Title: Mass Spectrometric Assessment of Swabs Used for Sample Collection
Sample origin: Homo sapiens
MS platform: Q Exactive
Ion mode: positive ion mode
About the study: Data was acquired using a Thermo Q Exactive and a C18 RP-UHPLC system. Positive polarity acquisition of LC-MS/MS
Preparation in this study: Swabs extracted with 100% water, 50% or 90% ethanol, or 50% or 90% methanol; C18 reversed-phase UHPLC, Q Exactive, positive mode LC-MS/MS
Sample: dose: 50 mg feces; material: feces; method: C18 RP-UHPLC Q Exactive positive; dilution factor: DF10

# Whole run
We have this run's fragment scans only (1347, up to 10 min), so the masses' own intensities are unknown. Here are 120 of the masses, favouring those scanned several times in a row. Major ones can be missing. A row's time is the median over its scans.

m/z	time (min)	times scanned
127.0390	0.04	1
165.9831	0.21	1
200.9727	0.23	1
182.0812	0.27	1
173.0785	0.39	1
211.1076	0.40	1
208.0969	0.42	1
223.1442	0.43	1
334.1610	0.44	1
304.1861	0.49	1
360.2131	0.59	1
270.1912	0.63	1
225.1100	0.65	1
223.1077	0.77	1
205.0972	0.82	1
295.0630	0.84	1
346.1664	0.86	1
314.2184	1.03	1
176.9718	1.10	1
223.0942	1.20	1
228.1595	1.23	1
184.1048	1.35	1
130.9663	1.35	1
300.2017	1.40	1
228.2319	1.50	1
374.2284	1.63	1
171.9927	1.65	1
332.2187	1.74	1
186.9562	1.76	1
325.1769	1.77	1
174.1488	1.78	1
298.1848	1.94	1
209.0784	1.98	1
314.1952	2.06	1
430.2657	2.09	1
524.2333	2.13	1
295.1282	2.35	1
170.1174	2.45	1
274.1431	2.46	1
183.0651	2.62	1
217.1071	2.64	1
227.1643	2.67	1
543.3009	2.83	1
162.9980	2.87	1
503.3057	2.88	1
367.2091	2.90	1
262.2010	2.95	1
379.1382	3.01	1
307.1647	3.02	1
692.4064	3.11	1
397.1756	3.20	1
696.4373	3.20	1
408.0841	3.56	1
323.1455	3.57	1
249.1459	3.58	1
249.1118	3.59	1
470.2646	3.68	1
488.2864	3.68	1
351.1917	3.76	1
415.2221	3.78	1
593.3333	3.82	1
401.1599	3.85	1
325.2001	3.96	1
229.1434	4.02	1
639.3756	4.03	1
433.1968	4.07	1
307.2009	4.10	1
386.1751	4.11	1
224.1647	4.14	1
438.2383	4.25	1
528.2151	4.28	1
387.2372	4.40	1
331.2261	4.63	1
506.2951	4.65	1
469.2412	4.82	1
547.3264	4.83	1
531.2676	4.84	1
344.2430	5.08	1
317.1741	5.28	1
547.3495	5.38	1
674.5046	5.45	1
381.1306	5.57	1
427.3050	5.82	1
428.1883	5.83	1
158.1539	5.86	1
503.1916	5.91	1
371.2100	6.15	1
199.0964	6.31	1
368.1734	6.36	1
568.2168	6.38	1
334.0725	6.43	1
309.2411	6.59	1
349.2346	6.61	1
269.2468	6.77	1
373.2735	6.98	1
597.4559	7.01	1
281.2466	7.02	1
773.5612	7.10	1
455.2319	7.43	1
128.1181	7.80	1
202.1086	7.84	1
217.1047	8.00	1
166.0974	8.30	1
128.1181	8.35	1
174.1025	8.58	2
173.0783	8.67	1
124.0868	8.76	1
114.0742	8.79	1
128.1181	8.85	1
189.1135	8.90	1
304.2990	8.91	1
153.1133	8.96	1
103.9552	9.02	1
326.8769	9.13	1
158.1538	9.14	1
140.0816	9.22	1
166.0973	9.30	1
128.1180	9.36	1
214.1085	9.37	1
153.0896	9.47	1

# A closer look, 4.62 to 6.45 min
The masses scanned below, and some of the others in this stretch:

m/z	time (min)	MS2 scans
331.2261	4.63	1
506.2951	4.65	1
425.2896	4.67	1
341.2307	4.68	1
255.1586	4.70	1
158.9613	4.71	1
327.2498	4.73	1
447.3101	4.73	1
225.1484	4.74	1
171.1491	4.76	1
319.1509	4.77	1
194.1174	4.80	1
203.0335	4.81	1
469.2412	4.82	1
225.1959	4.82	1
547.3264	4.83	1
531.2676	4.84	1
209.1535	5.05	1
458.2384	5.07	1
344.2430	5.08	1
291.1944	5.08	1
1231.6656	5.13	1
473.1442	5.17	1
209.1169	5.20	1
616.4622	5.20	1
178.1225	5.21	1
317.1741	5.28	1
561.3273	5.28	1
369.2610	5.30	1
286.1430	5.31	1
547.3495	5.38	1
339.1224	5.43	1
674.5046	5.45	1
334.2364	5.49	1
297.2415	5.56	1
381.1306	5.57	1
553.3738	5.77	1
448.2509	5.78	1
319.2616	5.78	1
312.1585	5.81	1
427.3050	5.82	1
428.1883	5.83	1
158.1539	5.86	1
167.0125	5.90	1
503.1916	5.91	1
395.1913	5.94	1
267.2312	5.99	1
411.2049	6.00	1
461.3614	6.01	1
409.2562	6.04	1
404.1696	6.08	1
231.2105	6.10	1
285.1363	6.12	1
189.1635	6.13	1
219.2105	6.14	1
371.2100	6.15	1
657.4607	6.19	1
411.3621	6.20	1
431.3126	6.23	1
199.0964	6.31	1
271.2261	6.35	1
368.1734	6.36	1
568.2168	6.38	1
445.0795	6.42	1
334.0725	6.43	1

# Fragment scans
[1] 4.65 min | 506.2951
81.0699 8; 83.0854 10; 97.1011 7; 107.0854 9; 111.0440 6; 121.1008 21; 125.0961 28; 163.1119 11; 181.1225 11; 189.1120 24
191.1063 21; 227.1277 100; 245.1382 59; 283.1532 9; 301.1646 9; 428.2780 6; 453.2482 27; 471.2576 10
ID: Best ion formula, uncertain: C24H44NO10+.
Peaks: m/z 81.0699 C6H9+; m/z 83.0854 C6H11+; m/z 97.1011 C7H13+; m/z 107.0854 C8H11+; m/z 111.0440 C6H7O2+; m/z 121.1008 C9H13+; m/z 125.0961 C8H13O+; m/z 163.1119 C11H15O+; m/z 181.1225 C11H17O2+; m/z 189.1120 C9H17O4+; m/z 191.1063 C12H15O2+; m/z 227.1277 C12H19O4+; m/z 245.1382 C12H21O5+; m/z 283.1532 C15H23O5+; m/z 301.1646 C15H25O6+; m/z 453.2482 C24H37O8+ (2 H2O + NH3 lost); m/z 471.2576 C24H39O9+ (H2O + NH3 lost)

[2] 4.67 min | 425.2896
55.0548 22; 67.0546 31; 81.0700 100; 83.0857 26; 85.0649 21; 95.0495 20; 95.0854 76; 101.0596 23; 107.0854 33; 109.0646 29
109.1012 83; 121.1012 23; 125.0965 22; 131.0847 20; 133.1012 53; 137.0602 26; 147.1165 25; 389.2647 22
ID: Best ion formula, uncertain: C24H41O6+.
Peaks: m/z 55.0548 C4H7+; m/z 67.0546 C5H7+; m/z 81.0700 C6H9+; m/z 83.0857 C6H11+; m/z 85.0649 C5H9O+; m/z 95.0495 C6H7O+; m/z 95.0854 C7H11+; m/z 101.0596 C5H9O2+; m/z 107.0854 C8H11+; m/z 109.0646 C7H9O+; m/z 109.1012 C8H13+; m/z 121.1012 C9H13+; m/z 125.0965 C8H13O+; m/z 131.0847 C10H11+; m/z 133.1012 C10H13+; m/z 137.0602 C8H9O2+; m/z 147.1165 C11H15+
Possible structures for C24H40O6 [M+H]+ (probability): CC(=O)OCC=C1CCC(OC(C)=O)C(C)(CCCC(C)C(O)CC=C(C)C)OC1 (0.08); CC(=O)OCC=C1CCCOC(C)(CCCC(C)C(O)CC=C(C)C)C1OC(C)=O (0.05); other (0.87)

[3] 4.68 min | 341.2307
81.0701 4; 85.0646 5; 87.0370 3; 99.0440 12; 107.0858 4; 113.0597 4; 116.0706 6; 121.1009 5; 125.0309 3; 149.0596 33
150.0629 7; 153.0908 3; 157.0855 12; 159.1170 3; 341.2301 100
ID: Low-mass fragments fit 159.1170 C12H15+, 121.1009 C9H13+, 116.0706 C5H10NO2+, 107.0858 C8H11+, 81.0701 C6H9+. No confident formula. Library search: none.

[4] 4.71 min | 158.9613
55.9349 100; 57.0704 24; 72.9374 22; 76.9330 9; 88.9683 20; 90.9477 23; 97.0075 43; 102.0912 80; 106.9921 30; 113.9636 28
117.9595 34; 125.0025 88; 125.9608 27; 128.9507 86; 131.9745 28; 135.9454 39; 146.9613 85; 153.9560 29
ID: Reads as salt cluster ion.

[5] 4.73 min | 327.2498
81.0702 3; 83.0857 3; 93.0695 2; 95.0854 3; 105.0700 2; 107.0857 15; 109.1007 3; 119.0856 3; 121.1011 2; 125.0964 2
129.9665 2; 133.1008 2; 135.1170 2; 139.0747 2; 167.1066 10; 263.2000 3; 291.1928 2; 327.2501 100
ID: Likely formula C17H36O4 ([M+Na]+, ion C17H36NaO4+). This ion alone may not settle the call.
Peaks: m/z 81.0702 C6H9+; m/z 83.0857 C6H11+; m/z 93.0695 C7H9+; m/z 95.0854 C7H11+; m/z 105.0700 C8H9+; m/z 107.0857 C8H11+; m/z 109.1007 C8H13+; m/z 119.0856 C9H11+; m/z 121.1011 C9H13+; m/z 125.0964 C8H13O+; m/z 133.1008 C10H13+; m/z 135.1170 C10H15+; m/z 327.2501 C17H36NaO4+ precursor

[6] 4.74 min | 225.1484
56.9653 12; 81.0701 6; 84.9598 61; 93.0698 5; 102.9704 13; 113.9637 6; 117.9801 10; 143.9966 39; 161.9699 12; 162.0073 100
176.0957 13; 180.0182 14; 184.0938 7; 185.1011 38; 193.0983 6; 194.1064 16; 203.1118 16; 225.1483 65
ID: Ion formula C13H21O3+; adduct and structure open. A better scan would help confirm this. Some main peaks are unassigned, so the spectrum may be mixed.

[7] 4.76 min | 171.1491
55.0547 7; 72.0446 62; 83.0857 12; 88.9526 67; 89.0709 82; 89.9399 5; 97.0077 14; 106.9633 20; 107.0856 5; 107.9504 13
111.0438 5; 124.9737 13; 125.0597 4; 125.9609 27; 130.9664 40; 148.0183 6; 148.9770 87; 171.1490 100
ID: Likely formula C9H18N2O ([M+H]+, ion C9H19N2O+). Some main peaks are unassigned, so the spectrum may be mixed.

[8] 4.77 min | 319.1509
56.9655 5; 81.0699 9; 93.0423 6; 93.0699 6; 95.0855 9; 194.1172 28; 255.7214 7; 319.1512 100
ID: Best ion formula, uncertain: C16H24NaO5+. A better scan would help confirm this.

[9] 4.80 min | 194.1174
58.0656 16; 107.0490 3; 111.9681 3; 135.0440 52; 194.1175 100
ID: Tentatively (4-carboxyphenyl)methyl-trimethylazanium, C[N+](C)(C)Cc1ccc(C(=O)O)cc1 or a related isomer (C11H16NO2, [M]+).
Peaks: m/z 58.0656 C3H8N+ (C8H8O2 lost); m/z 107.0490 C7H7O+ (C4H9NO lost); m/z 135.0440 C8H7O2+ (C3H9N lost); m/z 194.1175 C11H16NO2+ precursor
Possible structures for C11H16NO2 [M]+ (probability): (4-carboxyphenyl)methyl-trimethylazanium, C[N+](C)(C)Cc1ccc(C(=O)O)cc1 (0.49); (3-carboxyphenyl)methyl-trimethylazanium, C[N+](C)(C)Cc1cccc(C(=O)O)c1 (0.06); other (0.45)

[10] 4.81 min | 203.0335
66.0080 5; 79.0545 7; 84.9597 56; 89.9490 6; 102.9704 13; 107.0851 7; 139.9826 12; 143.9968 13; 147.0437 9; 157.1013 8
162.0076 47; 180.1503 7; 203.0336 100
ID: Reads as calcium adduct ion (CaC5H11N2O4+).

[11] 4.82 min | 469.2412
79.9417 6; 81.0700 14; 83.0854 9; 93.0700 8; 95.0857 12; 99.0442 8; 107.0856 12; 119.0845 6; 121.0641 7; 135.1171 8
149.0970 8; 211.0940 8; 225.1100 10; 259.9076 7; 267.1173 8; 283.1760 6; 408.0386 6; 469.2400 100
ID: Best ion formula, uncertain: C24H37O9+. A better scan would help confirm this.
Peaks: m/z 81.0700 C6H9+; m/z 83.0854 C6H11+; m/z 93.0700 C7H9+; m/z 95.0857 C7H11+; m/z 99.0442 C5H7O2+; m/z 107.0856 C8H11+; m/z 121.0641 C8H9O+; m/z 135.1171 C10H15+; m/z 149.0970 C10H13O+; m/z 283.1760 C12H27O7+ (C12H10O2 lost); m/z 469.2400 C24H37O9+ precursor

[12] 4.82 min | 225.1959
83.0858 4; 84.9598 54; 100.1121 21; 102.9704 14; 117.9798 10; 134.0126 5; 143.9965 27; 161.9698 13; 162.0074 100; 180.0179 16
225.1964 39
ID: Ion formula C13H25N2O+; adduct and structure open. Some main peaks are unassigned, so the spectrum may be mixed.

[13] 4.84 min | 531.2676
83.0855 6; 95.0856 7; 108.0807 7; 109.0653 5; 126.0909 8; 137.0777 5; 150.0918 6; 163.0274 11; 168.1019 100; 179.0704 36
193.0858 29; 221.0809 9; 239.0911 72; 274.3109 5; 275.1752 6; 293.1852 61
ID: Low-mass fragments fit 150.0918 C9H12NO+, 109.0653 C7H9O+, 108.0807 C7H10N+, 95.0856 C7H11+, 83.0855 C6H11+. No confident formula. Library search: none.

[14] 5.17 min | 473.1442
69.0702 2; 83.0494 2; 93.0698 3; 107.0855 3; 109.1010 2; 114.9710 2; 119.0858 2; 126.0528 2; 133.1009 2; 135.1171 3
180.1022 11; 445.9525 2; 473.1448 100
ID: Low-mass fragments fit 135.1171 C10H15+, 133.1009 C10H13+, 119.0858 C9H11+, 109.1010 C8H13+, 107.0855 C8H11+, 93.0698 C7H9+, 83.0494 C5H7O+, 69.0702 C5H9+. Candidate ion formulas, none certain: C21H27N2NaO7P+ 0.34. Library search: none.

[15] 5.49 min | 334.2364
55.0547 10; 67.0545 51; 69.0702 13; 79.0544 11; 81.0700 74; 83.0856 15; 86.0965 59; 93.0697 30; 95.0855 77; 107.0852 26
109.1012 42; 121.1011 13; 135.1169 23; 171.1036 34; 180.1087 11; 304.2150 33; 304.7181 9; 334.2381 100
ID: Best ion formula, uncertain: C20H32NO3+.
Peaks: m/z 55.0547 C4H7+; m/z 67.0545 C5H7+; m/z 69.0702 C5H9+; m/z 79.0544 C6H7+; m/z 81.0700 C6H9+; m/z 83.0856 C6H11+; m/z 86.0965 C5H12N+; m/z 93.0697 C7H9+; m/z 95.0855 C7H11+; m/z 107.0852 C8H11+; m/z 109.1012 C8H13+; m/z 121.1011 C9H13+; m/z 135.1169 C10H15+ (C10H17NO3 lost); m/z 171.1036 C12H13N+•; m/z 334.2381 C20H32NO3+ precursor

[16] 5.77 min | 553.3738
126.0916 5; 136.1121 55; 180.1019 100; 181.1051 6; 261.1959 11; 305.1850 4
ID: Low-mass fragments fit 136.1121 C9H14N+. Candidate ion formulas, none certain: C32H49N4O4+ 0.10. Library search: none.

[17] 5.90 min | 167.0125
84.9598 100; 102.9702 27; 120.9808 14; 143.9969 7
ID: Reads as inorganic or metal-containing ion.

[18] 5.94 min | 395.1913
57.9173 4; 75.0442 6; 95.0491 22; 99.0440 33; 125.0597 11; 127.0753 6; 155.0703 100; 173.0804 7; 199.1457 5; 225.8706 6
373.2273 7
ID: Likely formula C17H30O10 ([M+H]+, ion C17H31O10+).
Peaks: m/z 75.0442 C3H7O2+; m/z 95.0491 C6H7O+; m/z 99.0440 C5H7O2+; m/z 125.0597 C7H9O2+; m/z 127.0753 C7H11O2+; m/z 155.0703 C8H11O3+; m/z 173.0804 C8H13O4+
Possible structures for C17H30O10 [M+H]+ (probability): COCC1OC(OC2C3COC(O3)C(OC)C2OC)C(OC)C(OC)C1O (in silico) (0.10); COCC1OC(OC2C3COC(O3)C(O)C2OC)C(OC)C(OC)C1OC (in silico) (0.03); COCC1OC(OC2C=C(OC)C(O)OC2CO)C(OC)C(OC)C1OC (0.03); COCC1OC(OC2C3COC(O3)C(OC)C2OC)C(O)C(OC)C1OC (in silico) (0.03); other (0.81)

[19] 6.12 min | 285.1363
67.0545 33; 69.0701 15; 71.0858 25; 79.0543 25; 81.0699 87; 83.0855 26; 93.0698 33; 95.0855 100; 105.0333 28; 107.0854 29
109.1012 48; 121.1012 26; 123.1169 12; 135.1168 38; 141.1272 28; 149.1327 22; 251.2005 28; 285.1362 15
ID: Best ion formula, uncertain: C14H22ClN2O2+.
Peaks: m/z 67.0545 C5H7+; m/z 69.0701 C5H9+; m/z 71.0858 C5H11+; m/z 79.0543 C6H7+; m/z 81.0699 C6H9+; m/z 83.0855 C6H11+; m/z 93.0698 C7H9+ (C7H13ClN2O2 lost); m/z 95.0855 C7H11+ (C7H11ClN2O2 lost); m/z 105.0333 C7H5O+ (C7H17ClN2O lost); m/z 107.0854 C8H11+ (C6H11ClN2O2 lost); m/z 109.1012 C8H13+ (C6H9ClN2O2 lost); m/z 121.1012 C9H13+ (C5H9ClN2O2 lost); m/z 123.1169 C9H15+ (C5H7ClN2O2 lost); m/z 135.1168 C10H15+ (C4H7ClN2O2 lost); m/z 141.1272 C9H17O+ (C5H5ClN2O lost); m/z 149.1327 C11H17+ (C3H5ClN2O2 lost); m/z 285.1362 C14H22ClN2O2+ precursor
Possible structures for C14H21ClN2O2 [M+H]+ (probability): N-(1-adamantylcarbamoyl)-2-chloropropanamide, CC(Cl)C(=O)NC(=O)NC12CC3CC(CC(C3)C1)C2 (0.39); other (0.61)

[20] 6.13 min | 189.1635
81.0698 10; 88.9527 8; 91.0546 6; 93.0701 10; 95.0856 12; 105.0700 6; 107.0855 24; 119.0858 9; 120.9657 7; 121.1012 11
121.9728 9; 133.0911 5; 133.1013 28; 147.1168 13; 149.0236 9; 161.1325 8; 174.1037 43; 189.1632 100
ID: Ion formula C14H21+; adduct and structure open.
Peaks: m/z 81.0698 C6H9+ (C8H12 lost); m/z 91.0546 C7H7+ (C7H14 lost); m/z 93.0701 C7H9+ (C7H12 lost); m/z 95.0856 C7H11+ (C7H10 lost); m/z 105.0700 C8H9+ (C6H12 lost); m/z 107.0855 C8H11+ (C6H10 lost); m/z 119.0858 C9H11+ (C5H10 lost); m/z 121.1012 C9H13+ (C5H8 lost); m/z 133.1013 C10H13+ (C4H8 lost); m/z 147.1168 C11H15+ (C3H6 lost); m/z 161.1325 C12H17+ (C2H4 lost); m/z 189.1632 C14H21+ precursor
Possible structures for C14H22O [M+H-H2O]+ (probability): C=C(C)C1CCC2(C)CCC(O)C=C2C1 (0.09); CC1(O)CCC2C=CCC3C(C21)C3(C)C (in silico) (0.03); CC1=CC2(C=CC(C)O2)C(C(C)C)CC1 (0.03); other (0.85)

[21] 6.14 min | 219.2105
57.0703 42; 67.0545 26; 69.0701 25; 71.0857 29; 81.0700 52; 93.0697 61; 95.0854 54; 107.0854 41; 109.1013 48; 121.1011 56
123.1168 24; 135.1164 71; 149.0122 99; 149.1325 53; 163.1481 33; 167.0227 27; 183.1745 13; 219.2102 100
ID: Ion formula C16H27+; adduct and structure open.
Peaks: m/z 57.0703 C4H9+ (C12H18 lost); m/z 67.0545 C5H7+ (C11H20 lost); m/z 69.0701 C5H9+ (C11H18 lost); m/z 71.0857 C5H11+ (C11H16 lost); m/z 81.0700 C6H9+ (C10H18 lost); m/z 93.0697 C7H9+ (C9H18 lost); m/z 95.0854 C7H11+ (C9H16 lost); m/z 107.0854 C8H11+ (C8H16 lost); m/z 109.1013 C8H13+ (C8H14 lost); m/z 121.1011 C9H13+ (C7H14 lost); m/z 123.1168 C9H15+ (C7H12 lost); m/z 135.1164 C10H15+ (C6H12 lost); m/z 149.1325 C11H17+ (C5H10 lost); m/z 163.1481 C12H19+ (C4H8 lost); m/z 219.2102 C16H27+ precursor

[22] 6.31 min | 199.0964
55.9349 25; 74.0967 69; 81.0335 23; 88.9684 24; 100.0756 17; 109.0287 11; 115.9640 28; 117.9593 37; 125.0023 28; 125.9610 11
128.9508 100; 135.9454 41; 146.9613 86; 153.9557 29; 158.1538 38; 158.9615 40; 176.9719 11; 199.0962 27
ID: Best ion formula, uncertain: C10H15O4+. The call may need more than this one scan. Some main peaks are unassigned, so the spectrum may be mixed.

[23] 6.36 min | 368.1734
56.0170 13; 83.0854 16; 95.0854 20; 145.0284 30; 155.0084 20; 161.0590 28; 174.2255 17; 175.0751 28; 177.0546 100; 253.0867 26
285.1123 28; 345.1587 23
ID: Low-mass fragments fit 95.0854 C7H11+, 83.0854 C6H11+. No confident formula. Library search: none.

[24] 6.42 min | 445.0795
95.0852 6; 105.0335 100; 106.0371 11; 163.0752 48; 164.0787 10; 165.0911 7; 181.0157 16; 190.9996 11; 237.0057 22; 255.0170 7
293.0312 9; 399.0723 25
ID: Low-mass fragments fit 95.0852 C7H11+. Candidate ion formulas, none certain: C21H18ClN2O7+ 0.17. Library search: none.

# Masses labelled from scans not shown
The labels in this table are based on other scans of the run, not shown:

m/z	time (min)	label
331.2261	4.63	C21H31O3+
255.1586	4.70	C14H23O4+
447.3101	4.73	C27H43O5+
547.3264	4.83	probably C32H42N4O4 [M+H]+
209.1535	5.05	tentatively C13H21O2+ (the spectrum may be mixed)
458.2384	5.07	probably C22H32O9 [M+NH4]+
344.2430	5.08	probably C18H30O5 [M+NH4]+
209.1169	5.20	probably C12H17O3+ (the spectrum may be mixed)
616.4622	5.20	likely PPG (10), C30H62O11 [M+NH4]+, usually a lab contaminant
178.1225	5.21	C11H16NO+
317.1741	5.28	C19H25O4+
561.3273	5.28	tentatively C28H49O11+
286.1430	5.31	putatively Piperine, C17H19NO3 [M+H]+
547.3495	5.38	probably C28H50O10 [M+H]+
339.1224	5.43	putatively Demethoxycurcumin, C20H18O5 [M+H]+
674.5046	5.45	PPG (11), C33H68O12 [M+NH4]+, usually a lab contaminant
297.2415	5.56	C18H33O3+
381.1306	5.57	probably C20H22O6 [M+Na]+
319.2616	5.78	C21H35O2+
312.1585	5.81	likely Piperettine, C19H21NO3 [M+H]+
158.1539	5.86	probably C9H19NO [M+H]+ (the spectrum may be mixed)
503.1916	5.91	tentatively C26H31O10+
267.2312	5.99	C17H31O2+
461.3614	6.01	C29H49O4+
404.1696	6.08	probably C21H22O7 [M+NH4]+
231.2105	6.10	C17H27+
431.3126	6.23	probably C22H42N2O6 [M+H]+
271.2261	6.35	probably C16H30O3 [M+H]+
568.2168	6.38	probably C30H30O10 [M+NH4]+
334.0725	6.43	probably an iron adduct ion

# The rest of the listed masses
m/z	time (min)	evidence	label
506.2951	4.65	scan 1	tentatively C24H44NO10+
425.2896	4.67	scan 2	tentatively C24H41O6+
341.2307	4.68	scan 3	unknown
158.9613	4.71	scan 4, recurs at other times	probably a salt cluster ion (perhaps background, or a peak's tail)
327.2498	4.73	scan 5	probably C17H36O4 [M+Na]+
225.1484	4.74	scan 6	probably C13H21O3+ (the spectrum may be mixed)
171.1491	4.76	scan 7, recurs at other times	probably C9H18N2O [M+H]+ (the spectrum may be mixed) (perhaps background, or a peak's tail)
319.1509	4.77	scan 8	tentatively C16H24NaO5+
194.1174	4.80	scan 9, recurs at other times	tentatively (4-carboxyphenyl)methyl-trimethylazanium or an isomer, C11H16NO2 [M]+, usually a lab contaminant (perhaps background, or a peak's tail)
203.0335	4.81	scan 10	probably a calcium adduct ion
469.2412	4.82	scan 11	tentatively C24H37O9+
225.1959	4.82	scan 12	probably C13H25N2O+ (the spectrum may be mixed)
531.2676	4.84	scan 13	unknown
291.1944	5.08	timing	probably [M+H-2H2O]+ of the molecule that gives 344.2430 (C18H30O5)
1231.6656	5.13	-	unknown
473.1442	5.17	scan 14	unknown
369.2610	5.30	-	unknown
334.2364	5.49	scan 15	tentatively C20H32NO3+
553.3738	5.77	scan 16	unknown
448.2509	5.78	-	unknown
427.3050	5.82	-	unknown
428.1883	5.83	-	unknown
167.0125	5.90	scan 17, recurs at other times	probably an inorganic or metal-containing ion (perhaps background, or a peak's tail)
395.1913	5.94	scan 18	probably C17H30O10 [M+H]+
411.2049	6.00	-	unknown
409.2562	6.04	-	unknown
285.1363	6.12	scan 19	tentatively C14H22ClN2O2+
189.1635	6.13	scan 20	C14H21+
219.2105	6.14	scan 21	C16H27+
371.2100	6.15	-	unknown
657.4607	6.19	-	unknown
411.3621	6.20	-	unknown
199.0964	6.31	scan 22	tentatively C10H15O4+ (the spectrum may be mixed)
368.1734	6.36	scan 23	unknown
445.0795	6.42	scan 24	unknown

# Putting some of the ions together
- At 5.08 min, 2 masses probably come from one molecule, C18H30O5: 344.2430 [M+NH4]+ and 291.1944 [M+H-2H2O]+.